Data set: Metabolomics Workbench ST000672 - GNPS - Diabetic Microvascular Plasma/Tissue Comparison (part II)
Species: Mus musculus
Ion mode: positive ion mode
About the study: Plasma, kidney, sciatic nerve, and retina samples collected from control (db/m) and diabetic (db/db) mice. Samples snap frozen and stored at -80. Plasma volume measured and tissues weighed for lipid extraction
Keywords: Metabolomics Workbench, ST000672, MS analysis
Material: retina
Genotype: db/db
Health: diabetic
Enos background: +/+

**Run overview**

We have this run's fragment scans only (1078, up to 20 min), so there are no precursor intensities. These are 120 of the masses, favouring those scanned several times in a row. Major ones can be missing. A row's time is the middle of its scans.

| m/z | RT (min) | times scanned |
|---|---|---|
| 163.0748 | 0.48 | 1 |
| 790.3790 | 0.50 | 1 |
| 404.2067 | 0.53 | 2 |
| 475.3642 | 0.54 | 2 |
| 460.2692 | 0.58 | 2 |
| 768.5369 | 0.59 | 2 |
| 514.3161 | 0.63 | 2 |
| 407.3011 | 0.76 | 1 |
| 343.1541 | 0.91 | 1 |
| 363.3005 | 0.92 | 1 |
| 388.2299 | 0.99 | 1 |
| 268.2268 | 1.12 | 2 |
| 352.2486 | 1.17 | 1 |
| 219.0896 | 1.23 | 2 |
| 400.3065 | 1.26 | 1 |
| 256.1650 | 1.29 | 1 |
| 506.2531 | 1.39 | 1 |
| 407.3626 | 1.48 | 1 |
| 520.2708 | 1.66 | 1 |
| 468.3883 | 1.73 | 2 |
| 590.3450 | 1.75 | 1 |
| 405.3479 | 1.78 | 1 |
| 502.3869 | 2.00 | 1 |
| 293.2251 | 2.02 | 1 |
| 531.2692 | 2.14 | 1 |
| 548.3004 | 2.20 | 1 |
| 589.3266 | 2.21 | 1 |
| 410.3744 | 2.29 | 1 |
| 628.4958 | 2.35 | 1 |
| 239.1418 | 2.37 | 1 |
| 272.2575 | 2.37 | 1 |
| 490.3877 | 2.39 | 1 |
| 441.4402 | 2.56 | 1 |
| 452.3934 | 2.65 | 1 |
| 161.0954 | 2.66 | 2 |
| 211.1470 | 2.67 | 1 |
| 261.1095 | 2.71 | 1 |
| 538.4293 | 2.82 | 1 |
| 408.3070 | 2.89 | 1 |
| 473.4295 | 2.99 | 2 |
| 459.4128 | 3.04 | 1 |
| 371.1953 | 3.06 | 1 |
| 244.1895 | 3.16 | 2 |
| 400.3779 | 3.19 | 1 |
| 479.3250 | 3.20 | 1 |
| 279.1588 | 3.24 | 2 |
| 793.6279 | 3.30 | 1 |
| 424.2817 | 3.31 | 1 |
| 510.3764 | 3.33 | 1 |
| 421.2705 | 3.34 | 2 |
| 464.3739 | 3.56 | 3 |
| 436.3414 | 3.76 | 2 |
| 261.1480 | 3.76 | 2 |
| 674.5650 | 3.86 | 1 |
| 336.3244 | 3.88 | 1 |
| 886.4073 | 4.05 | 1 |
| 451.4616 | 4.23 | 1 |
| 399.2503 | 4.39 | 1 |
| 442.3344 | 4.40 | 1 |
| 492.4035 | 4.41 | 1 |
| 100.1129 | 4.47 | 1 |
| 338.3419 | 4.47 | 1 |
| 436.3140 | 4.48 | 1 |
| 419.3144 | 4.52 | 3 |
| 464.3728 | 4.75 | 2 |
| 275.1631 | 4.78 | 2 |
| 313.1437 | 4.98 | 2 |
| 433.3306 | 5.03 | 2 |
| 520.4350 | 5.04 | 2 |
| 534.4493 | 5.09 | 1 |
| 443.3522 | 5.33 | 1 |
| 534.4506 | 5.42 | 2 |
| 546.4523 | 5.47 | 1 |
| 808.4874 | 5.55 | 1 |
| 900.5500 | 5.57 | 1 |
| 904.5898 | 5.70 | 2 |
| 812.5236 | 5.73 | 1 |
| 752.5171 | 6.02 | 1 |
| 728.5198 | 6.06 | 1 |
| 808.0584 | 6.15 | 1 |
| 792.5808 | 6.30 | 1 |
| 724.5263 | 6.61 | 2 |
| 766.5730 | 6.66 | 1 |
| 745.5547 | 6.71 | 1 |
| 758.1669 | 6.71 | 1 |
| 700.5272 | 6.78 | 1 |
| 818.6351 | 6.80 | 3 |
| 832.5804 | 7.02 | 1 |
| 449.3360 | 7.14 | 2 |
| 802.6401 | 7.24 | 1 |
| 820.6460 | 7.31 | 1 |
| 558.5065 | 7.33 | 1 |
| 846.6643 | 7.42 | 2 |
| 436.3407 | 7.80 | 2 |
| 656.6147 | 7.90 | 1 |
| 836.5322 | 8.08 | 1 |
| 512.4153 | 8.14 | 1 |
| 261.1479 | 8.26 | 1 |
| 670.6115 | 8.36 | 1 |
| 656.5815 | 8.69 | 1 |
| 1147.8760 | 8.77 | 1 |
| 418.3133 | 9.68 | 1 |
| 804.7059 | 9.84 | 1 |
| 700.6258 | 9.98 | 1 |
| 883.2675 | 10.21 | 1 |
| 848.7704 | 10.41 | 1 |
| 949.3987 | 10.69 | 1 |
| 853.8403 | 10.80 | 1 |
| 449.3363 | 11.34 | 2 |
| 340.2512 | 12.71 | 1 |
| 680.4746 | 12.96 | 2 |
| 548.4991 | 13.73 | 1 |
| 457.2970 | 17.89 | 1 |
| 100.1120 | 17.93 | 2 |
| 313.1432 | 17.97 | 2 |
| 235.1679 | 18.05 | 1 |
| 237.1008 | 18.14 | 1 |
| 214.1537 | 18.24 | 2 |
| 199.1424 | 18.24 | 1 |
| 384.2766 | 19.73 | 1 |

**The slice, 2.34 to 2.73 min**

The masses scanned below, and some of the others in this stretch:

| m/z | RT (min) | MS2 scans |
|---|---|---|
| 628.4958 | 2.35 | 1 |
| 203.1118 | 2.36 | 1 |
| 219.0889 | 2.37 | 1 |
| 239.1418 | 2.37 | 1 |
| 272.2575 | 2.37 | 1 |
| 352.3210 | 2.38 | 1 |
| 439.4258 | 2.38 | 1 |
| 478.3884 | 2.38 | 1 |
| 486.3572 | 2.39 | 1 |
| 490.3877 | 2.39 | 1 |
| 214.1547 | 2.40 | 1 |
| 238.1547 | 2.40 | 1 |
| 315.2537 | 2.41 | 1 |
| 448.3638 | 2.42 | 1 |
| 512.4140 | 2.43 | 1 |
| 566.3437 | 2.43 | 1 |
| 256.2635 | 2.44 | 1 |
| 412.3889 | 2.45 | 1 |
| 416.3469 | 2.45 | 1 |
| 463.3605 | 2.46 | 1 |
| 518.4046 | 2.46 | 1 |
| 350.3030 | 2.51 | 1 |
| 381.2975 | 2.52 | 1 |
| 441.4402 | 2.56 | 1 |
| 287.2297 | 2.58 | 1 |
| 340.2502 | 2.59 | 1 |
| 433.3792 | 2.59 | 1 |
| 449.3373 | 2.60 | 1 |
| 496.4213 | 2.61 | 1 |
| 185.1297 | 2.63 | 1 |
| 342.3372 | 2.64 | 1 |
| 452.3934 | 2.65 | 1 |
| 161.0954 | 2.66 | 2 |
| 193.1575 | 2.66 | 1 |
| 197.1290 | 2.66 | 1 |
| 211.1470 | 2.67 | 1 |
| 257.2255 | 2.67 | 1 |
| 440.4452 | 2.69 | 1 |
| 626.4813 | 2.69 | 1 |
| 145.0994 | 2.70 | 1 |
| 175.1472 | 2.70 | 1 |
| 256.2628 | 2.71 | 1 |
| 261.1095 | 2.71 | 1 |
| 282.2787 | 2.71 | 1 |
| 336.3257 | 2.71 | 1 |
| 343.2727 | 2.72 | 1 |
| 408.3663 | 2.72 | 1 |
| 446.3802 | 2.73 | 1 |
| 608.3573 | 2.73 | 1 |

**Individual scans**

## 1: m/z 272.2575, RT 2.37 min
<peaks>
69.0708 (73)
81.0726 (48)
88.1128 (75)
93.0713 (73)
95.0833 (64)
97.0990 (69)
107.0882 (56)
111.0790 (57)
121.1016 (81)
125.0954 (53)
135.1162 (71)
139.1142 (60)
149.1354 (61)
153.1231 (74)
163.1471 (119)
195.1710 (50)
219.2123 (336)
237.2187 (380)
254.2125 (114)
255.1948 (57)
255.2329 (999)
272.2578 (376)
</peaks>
Best ion formula, uncertain: C16H34NO2+. This ion alone may not settle the call.
Peak formulas, by exact mass:
  m/z 272.2578 C16H34NO2+ precursor
  m/z 255.2329 C16H31O2+
  m/z 219.2123 C16H27+
  m/z 135.1162 C10H15+
  m/z 125.0954 C8H13O+
  m/z 121.1016 C9H13+
  m/z 69.0708 C5H9+

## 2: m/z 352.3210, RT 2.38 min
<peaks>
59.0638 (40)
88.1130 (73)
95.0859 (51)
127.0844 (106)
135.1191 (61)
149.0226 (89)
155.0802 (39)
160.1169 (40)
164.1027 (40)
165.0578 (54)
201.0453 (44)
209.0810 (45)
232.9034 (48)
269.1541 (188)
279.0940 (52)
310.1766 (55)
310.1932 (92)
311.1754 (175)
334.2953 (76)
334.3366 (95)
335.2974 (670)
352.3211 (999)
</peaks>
Best ion formula, uncertain: C22H42NO2+.

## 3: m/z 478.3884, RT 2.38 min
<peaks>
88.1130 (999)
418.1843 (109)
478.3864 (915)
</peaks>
Best ion formula, uncertain: C29H52NO4+.
Peak formulas, by exact mass:
  m/z 478.3864 C29H52NO4+ precursor
  m/z 88.1130 C5H14N+

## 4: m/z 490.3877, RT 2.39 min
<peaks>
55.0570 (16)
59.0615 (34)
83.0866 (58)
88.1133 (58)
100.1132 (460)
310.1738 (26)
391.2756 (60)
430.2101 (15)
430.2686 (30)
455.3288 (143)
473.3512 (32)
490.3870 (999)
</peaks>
Best ion formula, uncertain: C30H52NO4+. This scan alone may not settle the call.
Peak formulas, by exact mass:
  m/z 490.3870 C30H52NO4+ precursor
  m/z 100.1132 C6H14N+
  m/z 88.1133 C5H14N+
  m/z 83.0866 C6H11+

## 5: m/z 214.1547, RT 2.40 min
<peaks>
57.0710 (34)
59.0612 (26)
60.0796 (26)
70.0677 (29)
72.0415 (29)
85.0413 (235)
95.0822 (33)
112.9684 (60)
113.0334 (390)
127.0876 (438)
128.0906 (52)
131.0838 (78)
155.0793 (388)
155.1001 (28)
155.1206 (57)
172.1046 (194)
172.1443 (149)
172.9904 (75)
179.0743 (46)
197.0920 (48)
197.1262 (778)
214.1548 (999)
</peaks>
Best ion formula, uncertain: C10H20N3O2+. This scan alone may not settle the call.

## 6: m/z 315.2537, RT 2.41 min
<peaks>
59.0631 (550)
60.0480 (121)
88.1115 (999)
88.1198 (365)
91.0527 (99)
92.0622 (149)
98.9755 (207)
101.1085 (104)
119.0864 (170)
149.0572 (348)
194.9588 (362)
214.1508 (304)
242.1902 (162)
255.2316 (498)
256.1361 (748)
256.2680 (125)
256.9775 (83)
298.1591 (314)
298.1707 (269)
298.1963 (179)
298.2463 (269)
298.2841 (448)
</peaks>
Losses from the precursor: C2H4O2 to 255.2316. Fragments with one fitting formula: 101.1085 C5H13N2+, 88.1115 C5H14N+. Formula: undetermined. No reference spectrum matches.

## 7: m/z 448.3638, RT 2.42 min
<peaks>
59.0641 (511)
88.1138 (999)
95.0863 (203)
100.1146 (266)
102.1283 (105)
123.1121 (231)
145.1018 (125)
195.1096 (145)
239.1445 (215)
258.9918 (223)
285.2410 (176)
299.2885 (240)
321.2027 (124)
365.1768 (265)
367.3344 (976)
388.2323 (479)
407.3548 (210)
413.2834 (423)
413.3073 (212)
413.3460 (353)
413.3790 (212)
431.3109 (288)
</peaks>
Fragments with one fitting formula: 145.1018 C11H13+, 102.1283 C6H16N+, 95.0863 C7H11+. Formula: undetermined. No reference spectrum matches.

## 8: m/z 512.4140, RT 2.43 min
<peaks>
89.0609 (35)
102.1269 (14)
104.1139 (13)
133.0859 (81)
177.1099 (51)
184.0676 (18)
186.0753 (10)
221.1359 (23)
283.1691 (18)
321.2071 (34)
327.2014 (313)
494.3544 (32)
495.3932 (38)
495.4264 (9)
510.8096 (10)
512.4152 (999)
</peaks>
Best ion formula, uncertain: C26H58NO8+. This scan alone may not settle the call.
Possible structures for C26H54O8 [M+NH4]+ (probability):
  Dodecylheptaglycol, CCCCCCCCCCCCOCCOCCOCCOCCOCCOCCOCCO (24%)
  CCCCCCOCCOCCOCCOCCOCCOCCOCCOCCCCCC (3%)
  none of these (73%)
Peak formulas, by exact mass:
  m/z 512.4152 C26H58NO8+ precursor
  m/z 327.2014 C14H31O8+
  m/z 133.0859 C6H13O3+
  m/z 89.0609 C4H9O2+

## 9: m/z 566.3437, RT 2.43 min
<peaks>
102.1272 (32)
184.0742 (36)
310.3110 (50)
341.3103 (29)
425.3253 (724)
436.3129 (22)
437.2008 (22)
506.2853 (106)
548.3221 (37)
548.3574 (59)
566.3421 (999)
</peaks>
A weak lead: PE 22:1;O, C27H52NO9P, [M+H]+. This scan alone may not settle the call.
Peak formulas, by exact mass:
  m/z 566.3421 C27H53NO9P+ precursor
  m/z 506.2853 C24H45NO8P+
  m/z 425.3253 C25H45O5+
  m/z 310.3110 C20H40NO+
  m/z 102.1272 C6H16N+

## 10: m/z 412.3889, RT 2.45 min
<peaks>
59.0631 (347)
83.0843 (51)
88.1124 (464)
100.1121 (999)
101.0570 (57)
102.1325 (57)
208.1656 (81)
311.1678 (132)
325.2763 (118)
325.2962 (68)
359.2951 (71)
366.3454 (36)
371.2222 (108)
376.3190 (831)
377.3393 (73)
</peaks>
Fragments with one fitting formula: 100.1121 C6H14N+, 88.1124 C5H14N+, 83.0843 C6H11+. Formula: undetermined. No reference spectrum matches.

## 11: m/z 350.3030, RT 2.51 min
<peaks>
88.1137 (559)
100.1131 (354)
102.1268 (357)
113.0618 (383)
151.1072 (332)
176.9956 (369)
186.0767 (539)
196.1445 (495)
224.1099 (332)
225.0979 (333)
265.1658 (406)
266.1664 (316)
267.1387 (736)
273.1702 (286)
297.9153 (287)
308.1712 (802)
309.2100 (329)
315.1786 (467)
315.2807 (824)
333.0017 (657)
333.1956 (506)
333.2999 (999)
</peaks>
Fragments with one fitting formula: 151.1072 C5H15N2O3+, 102.1268 C6H16N+, 100.1131 C6H14N+. Formula: undetermined. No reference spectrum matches.

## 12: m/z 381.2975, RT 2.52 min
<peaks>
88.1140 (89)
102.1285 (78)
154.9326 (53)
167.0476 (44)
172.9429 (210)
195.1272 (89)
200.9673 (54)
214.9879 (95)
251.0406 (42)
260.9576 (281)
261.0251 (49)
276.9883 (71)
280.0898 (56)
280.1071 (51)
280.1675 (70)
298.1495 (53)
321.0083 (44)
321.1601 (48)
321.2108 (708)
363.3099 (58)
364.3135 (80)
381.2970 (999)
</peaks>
Fragments with one fitting formula: 102.1285 C6H16N+. Formula: undetermined. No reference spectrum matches.

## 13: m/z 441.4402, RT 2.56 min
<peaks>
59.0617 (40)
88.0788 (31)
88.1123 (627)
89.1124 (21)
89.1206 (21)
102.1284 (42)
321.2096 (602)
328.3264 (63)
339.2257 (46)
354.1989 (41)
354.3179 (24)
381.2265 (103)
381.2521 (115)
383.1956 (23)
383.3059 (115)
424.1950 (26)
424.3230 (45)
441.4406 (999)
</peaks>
Fragments with one fitting formula: 102.1284 C6H16N+, 88.1123 C5H14N+. Formula: undetermined. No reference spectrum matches.

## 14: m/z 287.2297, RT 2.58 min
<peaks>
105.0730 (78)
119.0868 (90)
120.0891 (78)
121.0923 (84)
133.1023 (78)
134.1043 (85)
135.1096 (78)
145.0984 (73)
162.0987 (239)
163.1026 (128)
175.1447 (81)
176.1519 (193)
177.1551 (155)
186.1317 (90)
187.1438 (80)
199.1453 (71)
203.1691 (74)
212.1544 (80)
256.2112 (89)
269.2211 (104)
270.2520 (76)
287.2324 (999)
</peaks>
Losses from the precursor: H2O to 269.2211. Formula: undetermined. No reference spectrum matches.

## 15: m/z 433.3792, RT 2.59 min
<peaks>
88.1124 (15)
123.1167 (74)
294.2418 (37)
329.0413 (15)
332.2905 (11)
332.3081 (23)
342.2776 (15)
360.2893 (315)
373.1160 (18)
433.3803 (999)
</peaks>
Best ion formula, uncertain: C27H49N2O2+.
Peak formulas, by exact mass:
  m/z 433.3803 C27H49N2O2+ precursor
  m/z 360.2893 C23H38NO2+
  m/z 294.2418 C18H32NO2+
  m/z 123.1167 C9H15+
  m/z 88.1124 C5H14N+

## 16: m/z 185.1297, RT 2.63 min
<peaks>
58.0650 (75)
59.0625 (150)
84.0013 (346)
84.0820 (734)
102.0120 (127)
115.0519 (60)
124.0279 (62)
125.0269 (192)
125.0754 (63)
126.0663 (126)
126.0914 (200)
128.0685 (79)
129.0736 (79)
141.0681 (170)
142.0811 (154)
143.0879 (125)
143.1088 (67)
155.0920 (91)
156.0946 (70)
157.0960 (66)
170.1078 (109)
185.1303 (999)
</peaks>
Fragments with one fitting formula: 84.0820 C5H10N+, 58.0650 C3H8N+. Formula: undetermined. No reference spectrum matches.

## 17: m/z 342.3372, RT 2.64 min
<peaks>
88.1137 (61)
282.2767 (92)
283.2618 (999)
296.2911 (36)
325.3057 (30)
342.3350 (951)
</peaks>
Tentative formulas, best first: C21H44NO2+, score 0.51. If right, neutral C21H43NO2, [M+H]+. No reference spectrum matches.

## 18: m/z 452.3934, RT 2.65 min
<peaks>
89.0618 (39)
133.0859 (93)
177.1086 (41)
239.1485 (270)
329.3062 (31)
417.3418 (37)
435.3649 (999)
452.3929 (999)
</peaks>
[M+NH4]+ of C24H50O6; a weak lead is CCCCCCCCCCCCCCOCCOCCOCCOCCOCCO or something close to it. This scan alone may not settle the call.
Peak formulas, by exact mass:
  m/z 452.3929 C24H54NO6+ precursor
  m/z 435.3649 C24H51O6+
  m/z 239.1485 C10H23O6+

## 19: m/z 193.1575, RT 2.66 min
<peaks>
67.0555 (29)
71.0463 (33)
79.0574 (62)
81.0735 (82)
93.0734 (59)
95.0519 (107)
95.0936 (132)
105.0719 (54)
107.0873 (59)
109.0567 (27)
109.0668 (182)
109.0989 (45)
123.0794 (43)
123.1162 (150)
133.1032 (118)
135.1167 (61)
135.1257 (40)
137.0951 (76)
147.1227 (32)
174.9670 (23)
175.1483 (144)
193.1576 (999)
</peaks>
Ion formula C13H21O+; adduct and structure open.

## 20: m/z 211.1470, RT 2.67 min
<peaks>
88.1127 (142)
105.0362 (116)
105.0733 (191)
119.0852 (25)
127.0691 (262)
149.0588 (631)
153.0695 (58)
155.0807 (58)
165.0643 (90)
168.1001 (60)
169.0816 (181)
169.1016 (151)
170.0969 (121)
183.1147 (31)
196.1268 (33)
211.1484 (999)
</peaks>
Losses from the precursor: C3H6 to 169.1016. Fragments with one fitting formula: 169.1016 C13H13+, 88.1127 C5H14N+. Formula: undetermined. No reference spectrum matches.

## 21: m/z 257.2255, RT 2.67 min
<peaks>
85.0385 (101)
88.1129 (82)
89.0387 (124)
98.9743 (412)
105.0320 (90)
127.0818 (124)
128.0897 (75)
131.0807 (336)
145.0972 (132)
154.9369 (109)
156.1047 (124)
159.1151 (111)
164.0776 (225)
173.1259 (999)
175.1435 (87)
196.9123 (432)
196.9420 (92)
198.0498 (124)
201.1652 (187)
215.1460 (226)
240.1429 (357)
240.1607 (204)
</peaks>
Fragments with one fitting formula: 89.0387 C7H5+. Formula: undetermined. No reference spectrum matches.

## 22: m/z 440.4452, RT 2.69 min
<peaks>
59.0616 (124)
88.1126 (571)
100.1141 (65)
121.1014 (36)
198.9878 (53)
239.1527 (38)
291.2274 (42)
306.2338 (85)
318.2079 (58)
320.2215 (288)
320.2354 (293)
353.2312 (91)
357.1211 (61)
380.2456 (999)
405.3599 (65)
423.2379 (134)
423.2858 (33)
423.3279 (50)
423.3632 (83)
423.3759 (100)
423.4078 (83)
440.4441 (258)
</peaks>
Fragments with one fitting formula: 88.1126 C5H14N+, 59.0616 C2H7N2+. Formula: undetermined. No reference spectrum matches.

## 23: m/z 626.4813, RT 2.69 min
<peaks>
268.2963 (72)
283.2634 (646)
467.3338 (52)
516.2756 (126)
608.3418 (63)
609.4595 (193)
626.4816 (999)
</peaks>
[M+NH4]+ of C32H64O10; a weak lead is CCCCCCCCCCCCCCCC(=O)OCCOCCOCCOCCOCCOCCOCCOCCO or something close to it.
Peak formulas, by exact mass:
  m/z 626.4816 C32H68NO10+ precursor
  m/z 609.4595 C32H65O10+
  m/z 283.2634 C18H35O2+

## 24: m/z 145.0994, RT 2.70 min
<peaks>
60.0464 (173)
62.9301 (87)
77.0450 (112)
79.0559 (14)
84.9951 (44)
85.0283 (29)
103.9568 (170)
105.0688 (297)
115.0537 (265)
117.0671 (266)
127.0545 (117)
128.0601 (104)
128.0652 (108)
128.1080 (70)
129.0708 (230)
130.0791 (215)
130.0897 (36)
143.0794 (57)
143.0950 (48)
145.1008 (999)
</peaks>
Best ion formula, uncertain: C11H13+.

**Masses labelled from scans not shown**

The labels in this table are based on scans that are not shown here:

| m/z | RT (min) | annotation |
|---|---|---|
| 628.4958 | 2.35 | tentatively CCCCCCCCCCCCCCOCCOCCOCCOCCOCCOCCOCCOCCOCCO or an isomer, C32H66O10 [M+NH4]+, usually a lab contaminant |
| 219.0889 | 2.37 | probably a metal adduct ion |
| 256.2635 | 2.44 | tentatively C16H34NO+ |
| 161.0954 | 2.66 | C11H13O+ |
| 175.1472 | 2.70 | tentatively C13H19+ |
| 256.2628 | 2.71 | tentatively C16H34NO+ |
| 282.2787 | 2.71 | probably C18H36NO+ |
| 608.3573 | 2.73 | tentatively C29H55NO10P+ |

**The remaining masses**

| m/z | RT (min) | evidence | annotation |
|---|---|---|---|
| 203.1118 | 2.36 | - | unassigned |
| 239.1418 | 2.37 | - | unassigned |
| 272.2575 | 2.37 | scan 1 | tentatively C16H34NO2+ |
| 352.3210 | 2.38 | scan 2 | tentatively C22H42NO2+ |
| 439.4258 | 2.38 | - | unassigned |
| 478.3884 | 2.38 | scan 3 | tentatively C29H52NO4+ |
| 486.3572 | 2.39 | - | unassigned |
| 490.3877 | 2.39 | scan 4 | tentatively C30H52NO4+ |
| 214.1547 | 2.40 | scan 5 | tentatively C10H20N3O2+ |
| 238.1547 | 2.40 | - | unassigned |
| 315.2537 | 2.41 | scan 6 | unassigned |
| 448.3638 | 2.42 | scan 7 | unassigned |
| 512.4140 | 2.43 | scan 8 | tentatively C26H58NO8+ |
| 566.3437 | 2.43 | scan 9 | tentatively PE 22:1;O, C27H52NO9P [M+H]+ |
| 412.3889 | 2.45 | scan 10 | unassigned |
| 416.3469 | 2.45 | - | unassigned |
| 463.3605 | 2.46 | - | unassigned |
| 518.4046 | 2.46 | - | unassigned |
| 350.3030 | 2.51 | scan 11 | unassigned |
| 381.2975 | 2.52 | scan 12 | unassigned |
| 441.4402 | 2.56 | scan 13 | unassigned |
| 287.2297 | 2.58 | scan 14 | unassigned |
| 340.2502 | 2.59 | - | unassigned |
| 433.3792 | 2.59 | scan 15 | tentatively C27H49N2O2+ |
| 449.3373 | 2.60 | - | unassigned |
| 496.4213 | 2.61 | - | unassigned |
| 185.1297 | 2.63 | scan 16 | unassigned |
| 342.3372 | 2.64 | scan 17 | unassigned |
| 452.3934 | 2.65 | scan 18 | tentatively CCCCCCCCCCCCCCOCCOCCOCCOCCOCCO or an isomer, C24H50O6 [M+NH4]+, usually a lab contaminant |
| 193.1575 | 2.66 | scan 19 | probably C13H21O+ |
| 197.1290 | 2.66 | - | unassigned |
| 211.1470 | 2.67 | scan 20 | unassigned |
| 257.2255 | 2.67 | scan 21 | unassigned |
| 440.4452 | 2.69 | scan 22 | unassigned |
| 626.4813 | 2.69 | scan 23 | tentatively CCCCCCCCCCCCCCCC(=O)OCCOCCOCCOCCOCCOCCOCCOCCO or an isomer, C32H64O10 [M+NH4]+, usually a lab contaminant |
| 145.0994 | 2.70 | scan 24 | tentatively C11H13+ |
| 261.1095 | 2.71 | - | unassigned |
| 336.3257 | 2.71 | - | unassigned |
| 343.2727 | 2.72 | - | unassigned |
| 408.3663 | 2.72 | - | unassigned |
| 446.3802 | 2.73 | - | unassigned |